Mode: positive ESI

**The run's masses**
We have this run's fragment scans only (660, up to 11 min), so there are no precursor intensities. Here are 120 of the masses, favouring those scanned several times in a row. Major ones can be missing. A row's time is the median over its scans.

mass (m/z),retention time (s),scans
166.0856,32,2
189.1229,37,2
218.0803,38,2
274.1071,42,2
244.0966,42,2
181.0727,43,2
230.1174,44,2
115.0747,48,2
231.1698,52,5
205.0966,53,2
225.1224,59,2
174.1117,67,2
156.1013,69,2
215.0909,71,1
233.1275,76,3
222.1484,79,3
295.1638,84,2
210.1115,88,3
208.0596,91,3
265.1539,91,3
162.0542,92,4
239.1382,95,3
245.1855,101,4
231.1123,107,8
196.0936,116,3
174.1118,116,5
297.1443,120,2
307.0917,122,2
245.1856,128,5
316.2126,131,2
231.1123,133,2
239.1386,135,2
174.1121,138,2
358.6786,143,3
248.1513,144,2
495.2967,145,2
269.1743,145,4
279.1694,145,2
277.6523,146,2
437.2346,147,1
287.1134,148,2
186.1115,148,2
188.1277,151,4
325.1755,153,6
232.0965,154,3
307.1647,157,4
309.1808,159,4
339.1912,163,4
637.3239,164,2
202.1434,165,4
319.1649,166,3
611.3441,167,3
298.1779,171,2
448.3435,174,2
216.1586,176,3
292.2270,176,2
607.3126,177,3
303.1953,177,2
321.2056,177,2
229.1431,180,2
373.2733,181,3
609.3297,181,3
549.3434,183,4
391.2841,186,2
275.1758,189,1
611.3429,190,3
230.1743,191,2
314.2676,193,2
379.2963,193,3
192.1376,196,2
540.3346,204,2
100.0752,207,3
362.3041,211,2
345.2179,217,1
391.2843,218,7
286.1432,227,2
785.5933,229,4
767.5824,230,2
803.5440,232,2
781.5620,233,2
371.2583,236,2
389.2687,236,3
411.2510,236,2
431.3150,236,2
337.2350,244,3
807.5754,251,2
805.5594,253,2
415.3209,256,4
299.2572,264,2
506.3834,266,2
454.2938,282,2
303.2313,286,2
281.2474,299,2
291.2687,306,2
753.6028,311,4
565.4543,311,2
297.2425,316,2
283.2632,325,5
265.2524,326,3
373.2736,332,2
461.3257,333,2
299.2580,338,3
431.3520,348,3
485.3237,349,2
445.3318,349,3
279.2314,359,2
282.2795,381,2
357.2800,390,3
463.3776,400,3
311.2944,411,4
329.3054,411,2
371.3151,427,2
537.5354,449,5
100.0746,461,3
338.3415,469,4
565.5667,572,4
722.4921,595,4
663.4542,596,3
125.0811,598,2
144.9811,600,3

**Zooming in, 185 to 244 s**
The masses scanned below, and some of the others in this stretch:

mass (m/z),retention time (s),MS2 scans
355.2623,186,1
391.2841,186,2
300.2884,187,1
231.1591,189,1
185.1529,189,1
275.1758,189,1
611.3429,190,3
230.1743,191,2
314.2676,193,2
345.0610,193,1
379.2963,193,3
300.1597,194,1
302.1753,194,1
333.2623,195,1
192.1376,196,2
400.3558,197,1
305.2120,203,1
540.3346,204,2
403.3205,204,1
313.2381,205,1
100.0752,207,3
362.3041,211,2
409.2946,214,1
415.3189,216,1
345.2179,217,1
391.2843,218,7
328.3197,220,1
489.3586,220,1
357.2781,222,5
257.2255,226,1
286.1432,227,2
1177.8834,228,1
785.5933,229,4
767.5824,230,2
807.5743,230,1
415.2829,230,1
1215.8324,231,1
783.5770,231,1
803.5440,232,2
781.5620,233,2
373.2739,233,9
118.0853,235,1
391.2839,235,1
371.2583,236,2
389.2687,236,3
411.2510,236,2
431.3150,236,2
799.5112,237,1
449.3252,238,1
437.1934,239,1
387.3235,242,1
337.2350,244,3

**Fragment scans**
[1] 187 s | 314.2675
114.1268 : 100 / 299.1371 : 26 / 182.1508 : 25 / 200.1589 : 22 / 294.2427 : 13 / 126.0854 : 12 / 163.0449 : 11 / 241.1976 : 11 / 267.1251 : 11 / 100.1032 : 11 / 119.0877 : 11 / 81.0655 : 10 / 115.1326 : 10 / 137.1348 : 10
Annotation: Composition C18H36NO3+; not identified further. Some main peaks are unassigned, so the spectrum may be mixed.

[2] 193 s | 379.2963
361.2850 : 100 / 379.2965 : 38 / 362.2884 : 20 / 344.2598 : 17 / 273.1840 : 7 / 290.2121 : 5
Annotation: Best ion formula, uncertain: C22H39N2O3+. A better scan would help confirm this.
Annotated peaks: 290.2121 C18H28NO2+ (loss of C4H11NO) | 361.2850 C22H37N2O2+ (loss of H2O) | 379.2965 precursor

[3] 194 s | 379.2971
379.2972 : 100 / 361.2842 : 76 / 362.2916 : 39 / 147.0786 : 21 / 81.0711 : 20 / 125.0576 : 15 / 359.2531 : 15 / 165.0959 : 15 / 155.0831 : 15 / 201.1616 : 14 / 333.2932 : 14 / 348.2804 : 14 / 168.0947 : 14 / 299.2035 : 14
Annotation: Precursor loses H2O to 361.2842. Tentative formulas, best first: C20H44O4P+ 0.19.

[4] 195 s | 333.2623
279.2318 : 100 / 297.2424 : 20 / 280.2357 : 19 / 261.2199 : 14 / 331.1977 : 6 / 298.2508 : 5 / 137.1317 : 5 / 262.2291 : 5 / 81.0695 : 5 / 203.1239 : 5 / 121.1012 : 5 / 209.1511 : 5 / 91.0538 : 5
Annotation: C18H37O5+; most likely C18H36O5 as [M+H]+. No structure assigned.
Annotated peaks: 81.0695 C6H9+ | 91.0538 C7H7+ | 121.1012 C9H13+ | 137.1317 C10H17+ | 261.2199 C18H29O+ | 279.2318 C18H31O2+ (loss of 3 H2O) | 297.2424 C18H33O3+ (loss of 2 H2O)

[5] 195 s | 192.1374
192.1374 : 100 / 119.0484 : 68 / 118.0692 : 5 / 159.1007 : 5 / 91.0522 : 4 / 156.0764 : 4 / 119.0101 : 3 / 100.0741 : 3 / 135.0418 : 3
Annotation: Composition C12H18NO+; not identified further. Class: Benzene and substituted derivatives.
Annotated peaks: 100.0741 C5H10NO+ (loss of C7H8) | 119.0484 C8H7O+ (loss of C4H11N) | 192.1374 precursor

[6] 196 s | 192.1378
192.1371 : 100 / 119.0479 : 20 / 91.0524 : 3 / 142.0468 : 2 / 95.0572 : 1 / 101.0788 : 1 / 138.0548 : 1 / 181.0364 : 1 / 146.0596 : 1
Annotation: Composition C12H18NO+; not identified further. Class: Benzene and substituted derivatives.
Annotated peaks: 119.0479 C8H7O+ (loss of C4H11N) | 192.1371 precursor

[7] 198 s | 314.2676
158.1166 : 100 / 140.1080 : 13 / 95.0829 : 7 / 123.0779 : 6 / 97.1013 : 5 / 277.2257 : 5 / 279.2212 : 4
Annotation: Best ion formula, uncertain: C18H36NO3+. A better scan would help confirm this.
Annotated peaks: 97.1013 C7H13+ | 158.1166 C8H16NO2+

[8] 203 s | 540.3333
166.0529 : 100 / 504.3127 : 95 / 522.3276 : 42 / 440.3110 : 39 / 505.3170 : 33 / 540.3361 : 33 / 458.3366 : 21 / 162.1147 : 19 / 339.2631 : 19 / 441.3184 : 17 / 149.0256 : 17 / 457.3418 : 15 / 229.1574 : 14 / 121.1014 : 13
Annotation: C29H50NO6S+; most likely C29H49NO6S as [M+H]+. No structure assigned. Class: Steroids and steroid derivatives.
Annotated peaks: 121.1014 C9H13+ | 149.0256 C5H9O3S+ | 166.0529 C5H12NO3S+ | 229.1574 C16H21O+ | 441.3184 C25H45O6+ (loss of C4H5NS) | 458.3366 C29H46O4+• | 504.3127 C29H46NO4S+ (loss of 2 H2O) | 540.3361 precursor

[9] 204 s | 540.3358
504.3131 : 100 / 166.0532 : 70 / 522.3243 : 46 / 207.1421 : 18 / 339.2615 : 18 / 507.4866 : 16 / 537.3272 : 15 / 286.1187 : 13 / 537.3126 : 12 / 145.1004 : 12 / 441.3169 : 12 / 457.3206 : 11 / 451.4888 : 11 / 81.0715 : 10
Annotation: Best ion formula, uncertain: C29H50NO6S+. Class: Steroids and steroid derivatives.
Candidates for C29H49NO6S [M+H]+, with the chance of each: CC(CCC(=O)N1CCCC(S(=O)(=O)O)C1)C1CCC2C3CCC4CC(O)CCC4(C)C3CC(O)C12C: 0.15 | CC(CCC(=O)N1CCCC1CS(=O)(=O)O)C1CCC2C3CCC4CC(O)CCC4(C)C3CC(O)C12C: 0.07 | CC(CCC(=O)N1CCC(S(=O)(=O)O)CC1)C1CCC2C3CCC4CC(O)CCC4(C)C3CC(O)C12C: 0.07 | other: 0.71
Annotated peaks: 145.1004 C11H13+ | 166.0532 C5H12NO3S+ | 286.1187 C17H18O4+• | 441.3169 C25H45O6+ (loss of C4H5NS) | 504.3131 C29H46NO4S+ (loss of 2 H2O) | 522.3243 C29H48NO5S+ (loss of H2O)

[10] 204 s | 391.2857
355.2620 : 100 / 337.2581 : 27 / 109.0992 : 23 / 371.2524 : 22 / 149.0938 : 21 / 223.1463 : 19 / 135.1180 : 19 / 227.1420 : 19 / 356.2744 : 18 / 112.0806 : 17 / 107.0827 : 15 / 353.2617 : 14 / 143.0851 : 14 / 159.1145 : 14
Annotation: Best ion formula, uncertain: C24H39O4+.

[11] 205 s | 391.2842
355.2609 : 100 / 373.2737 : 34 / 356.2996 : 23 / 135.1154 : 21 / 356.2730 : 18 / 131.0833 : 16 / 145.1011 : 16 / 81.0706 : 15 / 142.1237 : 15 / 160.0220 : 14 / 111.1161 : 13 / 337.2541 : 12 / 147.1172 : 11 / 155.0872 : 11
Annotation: Composition C24H39O4+; not identified further. Class: Steroids and steroid derivatives.
Annotated peaks: 81.0706 C6H9+ | 111.1161 C8H15+ | 135.1154 C10H15+ | 145.1011 C11H13+ | 147.1172 C11H15+ | 355.2609 C24H35O2+ (loss of 2 H2O) | 373.2737 C24H37O3+ (loss of H2O)

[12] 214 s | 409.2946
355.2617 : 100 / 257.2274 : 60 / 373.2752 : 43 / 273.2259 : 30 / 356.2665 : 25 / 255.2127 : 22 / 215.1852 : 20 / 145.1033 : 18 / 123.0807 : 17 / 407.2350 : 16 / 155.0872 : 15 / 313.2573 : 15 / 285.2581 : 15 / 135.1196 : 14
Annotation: Best ion formula, uncertain: C24H41O5+. A better scan would help confirm this.

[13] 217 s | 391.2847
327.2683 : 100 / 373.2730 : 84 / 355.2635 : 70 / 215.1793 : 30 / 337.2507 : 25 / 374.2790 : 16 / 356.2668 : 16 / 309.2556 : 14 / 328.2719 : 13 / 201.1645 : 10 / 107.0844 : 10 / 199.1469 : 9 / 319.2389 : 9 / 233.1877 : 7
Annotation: [M+H]+ of C24H38O4. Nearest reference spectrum 12-Ketolithocholic acid, CC(CCC(=O)O)C1CCC2C3CCC4CC(O)CCC4(C)C3CC(=O)C12C; the fit is partial, so an isomer is as likely. Belongs to Lipids and lipid-like molecules > Steroids and steroid derivatives.
Annotated peaks: 107.0844 C8H11+ | 199.1469 C15H19+ | 215.1793 C16H23+ | 309.2556 C23H33+ | 319.2389 C24H31+ | 327.2683 C23H35O+ (loss of CH2O2 + H2O) | 337.2507 C24H33O+ (loss of 3 H2O) | 355.2635 C24H35O2+ (loss of 2 H2O) | 373.2730 C24H37O3+ (loss of H2O)

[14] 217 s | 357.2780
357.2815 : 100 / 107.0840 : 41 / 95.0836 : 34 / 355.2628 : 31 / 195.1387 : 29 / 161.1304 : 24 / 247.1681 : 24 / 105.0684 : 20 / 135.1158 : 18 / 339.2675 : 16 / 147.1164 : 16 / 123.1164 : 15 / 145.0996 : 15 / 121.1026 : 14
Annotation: Precursor loses H2O to 339.2675. Fragments with one fitting formula: 147.1164 C11H15+, 135.1158 C10H15+, 123.1164 C9H15+.

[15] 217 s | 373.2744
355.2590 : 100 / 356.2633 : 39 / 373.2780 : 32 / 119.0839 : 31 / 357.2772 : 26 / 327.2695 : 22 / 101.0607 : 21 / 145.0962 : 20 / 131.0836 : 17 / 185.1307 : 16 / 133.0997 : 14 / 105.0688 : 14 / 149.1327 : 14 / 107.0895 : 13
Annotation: Composition C24H37O3+; not identified further. A better scan would help confirm this.

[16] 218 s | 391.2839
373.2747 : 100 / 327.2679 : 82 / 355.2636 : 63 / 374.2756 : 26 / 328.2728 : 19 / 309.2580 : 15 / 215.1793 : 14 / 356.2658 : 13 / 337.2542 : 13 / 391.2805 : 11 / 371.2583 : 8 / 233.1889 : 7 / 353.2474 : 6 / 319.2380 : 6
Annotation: [M+H]+ of C24H38O4; best candidate, uncertain: 12-Ketolithocholic acid, CC(CCC(=O)O)C1CCC2C3CCC4CC(O)CCC4(C)C3CC(=O)C12C. Class: Steroids and steroid derivatives.
Candidates for C24H38O4 [M+H]+, with the chance of each: 12-Ketolithocholic acid, CC(CCC(=O)O)C1CCC2C3CCC4CC(O)CCC4(C)C3CC(=O)C12C: 0.57 | CC(CCC(=O)O)C1CCC2C3CCC4CCCCC4(C)C3C(=O)C(O)C12C: 0.07 | 3beta-Hydroxy-11-oxo-5beta-cholan-24-oic Acid, CC(CCC(=O)O)C1CCC2C3CCC4CC(O)CCC4(C)C3C(=O)CC12C: 0.04 | 3a,7k-chenodeoxy-cholic-acid, CC(CCC(=O)O)C1CCC2C3C(=O)CC4CC(O)CCC4(C)C3CCC12C: 0.04 | 7beta-Hydroxy-12-oxo-5beta-cholan-24-oic Acid, CC(CCC(=O)O)C1CCC2C3C(O)CC4CCCCC4(C)C3CC(=O)C12C: 0.04 | other: 0.24
Annotated peaks: 215.1793 C16H23+ | 233.1889 C16H25O+ | 309.2580 C23H33+ | 327.2679 C23H35O+ (loss of CH2O2 + H2O) | 355.2636 C24H35O2+ (loss of 2 H2O) | 373.2747 C24H37O3+ (loss of H2O) | 391.2805 precursor

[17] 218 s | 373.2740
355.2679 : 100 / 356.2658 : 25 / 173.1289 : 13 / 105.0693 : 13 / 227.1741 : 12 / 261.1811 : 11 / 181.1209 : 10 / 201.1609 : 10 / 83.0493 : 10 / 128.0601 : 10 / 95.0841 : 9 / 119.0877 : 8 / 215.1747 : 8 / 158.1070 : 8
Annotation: Composition C24H37O3+; not identified further.

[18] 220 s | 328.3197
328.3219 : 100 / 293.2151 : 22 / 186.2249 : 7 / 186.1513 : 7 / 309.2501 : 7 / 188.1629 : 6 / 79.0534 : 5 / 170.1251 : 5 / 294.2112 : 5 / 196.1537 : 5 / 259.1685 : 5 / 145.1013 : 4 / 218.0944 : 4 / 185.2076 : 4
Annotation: Best ion formula, uncertain: C20H42NO2+.

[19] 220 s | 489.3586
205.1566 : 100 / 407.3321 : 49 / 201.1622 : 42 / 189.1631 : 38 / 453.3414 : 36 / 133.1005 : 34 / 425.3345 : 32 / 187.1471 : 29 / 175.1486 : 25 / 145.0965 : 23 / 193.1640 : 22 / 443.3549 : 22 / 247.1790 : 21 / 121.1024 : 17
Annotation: Composition C30H49O5+; not identified further. Class: Prenol lipids.
Candidates for C30H48O5 [M+H]+, with the chance of each: euscaphic acid, CC1CCC2(C(=O)O)CCC3(C)C(=CCC4C5(C)CC(O)C(O)C(C)(C)C5CCC43C)C2C1(C)O: 0.07 | Asiatic Acid, CC1CCC2(C(=O)O)CCC3(C)C(=CCC4C5(C)CC(O)C(O)C(C)(CO)C5CCC43C)C2C1C: 0.03 | other: 0.90
Annotated peaks: 133.1005 C10H13+ | 175.1486 C13H19+ | 187.1471 C14H19+ | 189.1631 C14H21+ | 201.1622 C15H21+ | 205.1566 C14H21O+ | 407.3321 C29H43O+

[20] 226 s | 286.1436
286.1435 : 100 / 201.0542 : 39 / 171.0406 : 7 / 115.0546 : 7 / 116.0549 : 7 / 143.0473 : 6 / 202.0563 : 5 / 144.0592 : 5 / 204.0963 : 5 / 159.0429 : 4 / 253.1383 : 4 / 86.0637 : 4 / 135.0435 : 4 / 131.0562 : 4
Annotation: Composition C17H20NO3+; not identified further. Class: Benzodioxoles.
Annotated peaks: 115.0546 C9H7+ | 135.0435 C8H7O2+ | 159.0429 C10H7O2+ | 201.0542 C12H9O3+ (loss of C5H11N) | 286.1435 precursor

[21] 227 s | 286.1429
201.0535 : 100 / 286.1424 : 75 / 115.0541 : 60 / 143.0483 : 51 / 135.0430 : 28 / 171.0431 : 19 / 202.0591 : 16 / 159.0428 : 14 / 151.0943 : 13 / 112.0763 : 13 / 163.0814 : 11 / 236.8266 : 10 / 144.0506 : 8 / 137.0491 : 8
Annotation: C17H19NO3, [M+H]+: Piperine or an isomer (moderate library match). O=C(C=CC=Cc1ccc2c(c1)OCO2)N1CCCCC1.
Annotated peaks: 112.0763 C6H10NO+ | 115.0541 C9H7+ | 135.0430 C8H7O2+ | 143.0483 C10H7O+ | 159.0428 C10H7O2+ | 171.0431 C11H7O2+ | 201.0535 C12H9O3+ (loss of C5H11N) | 286.1424 precursor

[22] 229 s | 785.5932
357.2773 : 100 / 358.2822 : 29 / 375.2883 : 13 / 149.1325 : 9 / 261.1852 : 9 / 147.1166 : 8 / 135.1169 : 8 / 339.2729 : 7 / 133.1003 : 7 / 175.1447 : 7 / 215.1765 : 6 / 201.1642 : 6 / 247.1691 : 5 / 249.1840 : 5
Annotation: Composition C48H81O8+; not identified further. Class: Steroids and steroid derivatives.
Annotated peaks: 133.1003 C10H13+ | 135.1169 C10H15+ | 147.1166 C11H15+ | 149.1325 C11H17+ | 201.1642 C15H21+ | 247.1691 C16H23O2+ | 249.1840 C16H25O2+ | 261.1852 C17H25O2+ | 357.2773 C24H37O2+ | 375.2883 C24H39O3+

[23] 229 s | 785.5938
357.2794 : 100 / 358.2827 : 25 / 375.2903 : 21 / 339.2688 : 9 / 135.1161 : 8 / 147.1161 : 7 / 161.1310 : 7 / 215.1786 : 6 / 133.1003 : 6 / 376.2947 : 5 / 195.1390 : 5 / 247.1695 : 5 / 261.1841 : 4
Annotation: Composition C48H81O8+; not identified further. Class: Steroids and steroid derivatives.
Annotated peaks: 133.1003 C10H13+ | 135.1161 C10H15+ | 147.1161 C11H15+ | 161.1310 C12H17+ | 215.1786 C16H23+ | 247.1695 C16H23O2+ | 261.1841 C17H25O2+ | 339.2688 C24H35O+ | 357.2794 C24H37O2+ | 375.2903 C24H39O3+

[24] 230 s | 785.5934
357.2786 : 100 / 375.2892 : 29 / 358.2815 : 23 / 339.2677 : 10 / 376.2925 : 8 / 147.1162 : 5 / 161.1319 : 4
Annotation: Composition C48H81O8+; not identified further. Class: Steroids and steroid derivatives.
Annotated peaks: 147.1162 C11H15+ | 161.1319 C12H17+ | 339.2677 C24H35O+ | 357.2786 C24H37O2+ | 375.2892 C24H39O3+

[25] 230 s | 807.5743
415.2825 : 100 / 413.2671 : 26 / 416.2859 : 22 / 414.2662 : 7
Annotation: Composition C48H80NaO8+; not identified further. Class: Steroids and steroid derivatives.

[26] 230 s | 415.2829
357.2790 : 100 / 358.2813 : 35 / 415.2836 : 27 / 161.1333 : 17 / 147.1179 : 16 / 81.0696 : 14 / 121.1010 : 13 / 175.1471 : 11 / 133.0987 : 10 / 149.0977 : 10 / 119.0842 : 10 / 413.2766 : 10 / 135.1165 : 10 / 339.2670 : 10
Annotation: Likely ChenoDeoxyCholic acid, CC(CCC(=O)O)C1CCC2C3C(O)CC4CC(O)CCC4(C)C3CCC12C or a close isomer (C24H40O4, [M+Na]+). Class: Steroids and steroid derivatives.
Annotated peaks: 81.0696 C6H9+ | 119.0842 C9H11+ | 121.1010 C9H13+ | 135.1165 C10H15+ | 175.1471 C13H19+ | 339.2670 C24H35O+ | 357.2790 C24H37O2+

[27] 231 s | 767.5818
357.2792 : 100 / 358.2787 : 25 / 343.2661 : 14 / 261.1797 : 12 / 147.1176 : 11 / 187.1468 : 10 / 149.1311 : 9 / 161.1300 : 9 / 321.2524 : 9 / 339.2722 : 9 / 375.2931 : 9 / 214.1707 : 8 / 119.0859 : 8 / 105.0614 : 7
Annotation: C48H79O7+; most likely C48H78O7 as [M+H]+. No structure assigned.
Annotated peaks: 119.0859 C9H11+ | 149.1311 C11H17+ | 187.1468 C14H19+ | 357.2792 C24H37O2+

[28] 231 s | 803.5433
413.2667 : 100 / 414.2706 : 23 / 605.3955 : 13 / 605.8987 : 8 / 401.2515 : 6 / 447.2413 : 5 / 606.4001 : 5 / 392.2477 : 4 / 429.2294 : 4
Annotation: Composition C48H76NaO8+; not identified further. Class: Steroids and steroid derivatives.
Annotated peaks: 605.3955 C33H58NaO8+

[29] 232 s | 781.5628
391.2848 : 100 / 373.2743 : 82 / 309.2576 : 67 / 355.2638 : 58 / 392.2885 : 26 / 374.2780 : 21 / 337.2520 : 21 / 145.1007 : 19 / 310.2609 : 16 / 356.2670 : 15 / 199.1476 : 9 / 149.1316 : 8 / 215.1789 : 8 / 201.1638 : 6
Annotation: Composition C48H77O8+; not identified further. Class: Steroids and steroid derivatives.
Annotated peaks: 145.1007 C11H13+ | 149.1316 C11H17+ | 199.1476 C15H19+ | 201.1638 C15H21+ | 215.1789 C16H23+ | 309.2576 C23H33+ | 337.2520 C24H33O+ | 355.2638 C24H35O2+ | 373.2743 C24H37O3+ | 391.2848 C24H39O4+

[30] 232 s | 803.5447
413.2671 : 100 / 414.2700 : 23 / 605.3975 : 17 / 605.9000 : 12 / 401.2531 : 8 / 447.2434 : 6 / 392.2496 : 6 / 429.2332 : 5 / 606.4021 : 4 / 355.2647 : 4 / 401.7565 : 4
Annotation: Composition C48H76NaO8+; not identified further. Class: Steroids and steroid derivatives.
Annotated peaks: 401.2531 C21H37O7+ | 605.3975 C33H58NaO8+

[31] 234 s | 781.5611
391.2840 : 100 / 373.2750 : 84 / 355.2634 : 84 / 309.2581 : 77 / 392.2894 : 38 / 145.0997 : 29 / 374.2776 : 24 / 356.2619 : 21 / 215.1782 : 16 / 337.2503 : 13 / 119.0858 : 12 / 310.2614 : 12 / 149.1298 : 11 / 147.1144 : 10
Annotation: Composition C48H77O8+; not identified further.
Annotated peaks: 119.0858 C9H11+ | 145.0997 C11H13+ | 215.1782 C16H23+ | 309.2581 C23H33+ | 337.2503 C24H33O+ | 355.2634 C24H35O2+ | 391.2840 C24H39O4+

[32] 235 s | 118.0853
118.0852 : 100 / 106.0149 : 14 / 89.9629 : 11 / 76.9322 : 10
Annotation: Best ion formula, uncertain: C5H12NO2+. A better scan would help confirm this.

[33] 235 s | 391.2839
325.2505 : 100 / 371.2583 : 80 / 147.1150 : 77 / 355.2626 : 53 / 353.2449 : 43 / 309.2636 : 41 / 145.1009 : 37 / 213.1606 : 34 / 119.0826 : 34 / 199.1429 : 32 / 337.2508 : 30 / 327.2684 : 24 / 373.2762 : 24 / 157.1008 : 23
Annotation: Likely 12-Ketolithocholic acid, CC(CCC(=O)O)C1CCC2C3CCC4CC(O)CCC4(C)C3CC(=O)C12C or a close isomer (C24H38O4, [M+H]+).

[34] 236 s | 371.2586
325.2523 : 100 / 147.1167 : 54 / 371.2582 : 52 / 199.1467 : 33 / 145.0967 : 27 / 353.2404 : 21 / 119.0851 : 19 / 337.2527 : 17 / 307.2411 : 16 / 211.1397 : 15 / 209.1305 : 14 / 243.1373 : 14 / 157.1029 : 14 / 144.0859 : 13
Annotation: Composition C24H35O3+; not identified further.
Annotated peaks: 119.0851 C9H11+ | 147.1167 C11H15+ | 199.1467 C15H19+ | 209.1305 C16H17+ | 243.1373 C16H19O2+ | 307.2411 C23H31+ (loss of CH2O2 + H2O) | 325.2523 C23H33O+ (loss of CH2O2) | 371.2582 precursor

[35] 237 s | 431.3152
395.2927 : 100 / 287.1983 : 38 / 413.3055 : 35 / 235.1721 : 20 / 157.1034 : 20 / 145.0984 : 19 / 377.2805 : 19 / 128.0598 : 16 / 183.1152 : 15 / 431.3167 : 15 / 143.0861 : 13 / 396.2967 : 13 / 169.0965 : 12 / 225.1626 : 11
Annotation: Composition C27H43O4+; not identified further.
Annotated peaks: 143.0861 C11H11+ | 183.1152 C14H15+ | 225.1626 C17H21+ | 287.1983 C19H27O2+ | 377.2805 C27H37O+ (loss of 3 H2O) | 395.2927 C27H39O2+ (loss of 2 H2O) | 413.3055 C27H41O3+ (loss of H2O) | 431.3167 precursor

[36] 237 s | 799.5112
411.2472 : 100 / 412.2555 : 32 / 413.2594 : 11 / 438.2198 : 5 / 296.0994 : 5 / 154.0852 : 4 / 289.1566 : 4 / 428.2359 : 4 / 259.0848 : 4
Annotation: Composition C48H72NaO8+; not identified further.
Annotated peaks: 411.2472 C24H36NaO4+ | 412.2555 C24H37NaO4+•

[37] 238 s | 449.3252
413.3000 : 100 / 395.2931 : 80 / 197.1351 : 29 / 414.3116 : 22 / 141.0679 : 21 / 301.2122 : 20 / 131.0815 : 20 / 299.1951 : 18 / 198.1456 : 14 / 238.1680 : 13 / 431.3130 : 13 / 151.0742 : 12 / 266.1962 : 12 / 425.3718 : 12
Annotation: Best ion formula, uncertain: C27H45O5+.

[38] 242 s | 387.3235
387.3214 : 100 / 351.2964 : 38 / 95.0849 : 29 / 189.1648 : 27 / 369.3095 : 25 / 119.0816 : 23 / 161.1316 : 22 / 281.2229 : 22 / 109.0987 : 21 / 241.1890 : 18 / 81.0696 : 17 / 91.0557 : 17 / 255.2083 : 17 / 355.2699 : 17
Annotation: Best ion formula, uncertain: C26H43O2+. A better scan would help confirm this.

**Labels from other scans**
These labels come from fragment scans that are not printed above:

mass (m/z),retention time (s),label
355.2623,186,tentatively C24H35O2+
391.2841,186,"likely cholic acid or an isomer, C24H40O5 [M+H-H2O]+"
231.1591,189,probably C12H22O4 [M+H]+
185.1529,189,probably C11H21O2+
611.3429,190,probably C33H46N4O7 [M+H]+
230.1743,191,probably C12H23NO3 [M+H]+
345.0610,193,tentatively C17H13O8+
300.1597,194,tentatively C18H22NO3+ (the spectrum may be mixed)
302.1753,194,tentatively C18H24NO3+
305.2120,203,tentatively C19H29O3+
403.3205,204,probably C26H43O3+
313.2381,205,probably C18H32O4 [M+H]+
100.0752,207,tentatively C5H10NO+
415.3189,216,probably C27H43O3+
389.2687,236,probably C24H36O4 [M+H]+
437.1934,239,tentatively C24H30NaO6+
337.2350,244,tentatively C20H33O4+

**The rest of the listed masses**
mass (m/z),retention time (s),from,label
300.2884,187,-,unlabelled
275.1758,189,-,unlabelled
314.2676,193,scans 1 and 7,probably C18H36NO3+ (the spectrum may be mixed)
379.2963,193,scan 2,tentatively C22H39N2O3+
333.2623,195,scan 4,probably C18H36O5 [M+H]+
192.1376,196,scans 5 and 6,C12H18NO+
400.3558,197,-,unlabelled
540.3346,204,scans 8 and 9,probably C29H49NO6S [M+H]+
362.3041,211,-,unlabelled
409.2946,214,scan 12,tentatively C24H41O5+
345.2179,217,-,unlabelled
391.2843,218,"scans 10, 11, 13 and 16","tentatively 12-Ketolithocholic acid or an isomer, C24H38O4 [M+H]+"
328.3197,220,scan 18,tentatively C20H42NO2+
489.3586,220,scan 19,C30H49O5+
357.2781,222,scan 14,unlabelled
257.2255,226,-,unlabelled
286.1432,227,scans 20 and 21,"tentatively Piperine or an isomer, C17H19NO3 [M+H]+"
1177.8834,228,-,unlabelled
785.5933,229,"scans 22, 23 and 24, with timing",probably [2M+H]+ of the molecule that gives 415.2829 (likely ChenoDeoxyCholic acid or an isomer)
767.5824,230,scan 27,probably C48H78O7 [M+H]+
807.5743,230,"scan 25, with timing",probably [2M+Na]+ of the molecule that gives 415.2829 (likely ChenoDeoxyCholic acid or an isomer)
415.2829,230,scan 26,"likely ChenoDeoxyCholic acid or an isomer, C24H40O4 [M+Na]+"
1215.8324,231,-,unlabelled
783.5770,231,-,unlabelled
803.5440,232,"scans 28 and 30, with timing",probably [2M+Na]+ of the molecule that gives 391.2839 (likely 12-Ketolithocholic acid or an isomer)
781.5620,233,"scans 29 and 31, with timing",probably [2M+H]+ of the molecule that gives 391.2839 (likely 12-Ketolithocholic acid or an isomer)
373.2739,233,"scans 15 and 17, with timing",probably [M+H-H2O]+ of the molecule that gives 391.2839 (likely 12-Ketolithocholic acid or an isomer)
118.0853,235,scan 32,tentatively C5H12NO2+
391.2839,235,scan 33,"likely 12-Ketolithocholic acid or an isomer, C24H38O4 [M+H]+"
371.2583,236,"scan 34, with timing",probably [M+H-H2O]+ of the molecule that gives 389.2687 (C24H36O4)
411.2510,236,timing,probably [M+Na]+ of the molecule that gives 389.2687 (C24H36O4)
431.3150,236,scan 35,C27H43O4+
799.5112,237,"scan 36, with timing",probably [2M+Na]+ of the molecule that gives 389.2687 (C24H36O4)
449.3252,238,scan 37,tentatively C27H45O5+
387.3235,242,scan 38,tentatively C26H43O2+

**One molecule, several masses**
- At 230 s, 3 masses probably come from one molecule, likely ChenoDeoxyCholic acid or an isomer (C24H40O4): 415.2829 [M+Na]+, 785.5933 [2M+H]+ and 807.5743 [2M+Na]+.
- At 235 s, 4 masses probably come from one molecule, likely 12-Ketolithocholic acid or an isomer (C24H38O4): 391.2839 [M+H]+, 373.2739 [M+H-H2O]+, 781.5620 [2M+H]+ and 803.5440 [2M+Na]+.
- At 236 s, 4 masses probably come from one molecule, C24H36O4: 389.2687 [M+H]+, 411.2510 [M+Na]+, 371.2583 [M+H-H2O]+ and 799.5112 [2M+Na]+.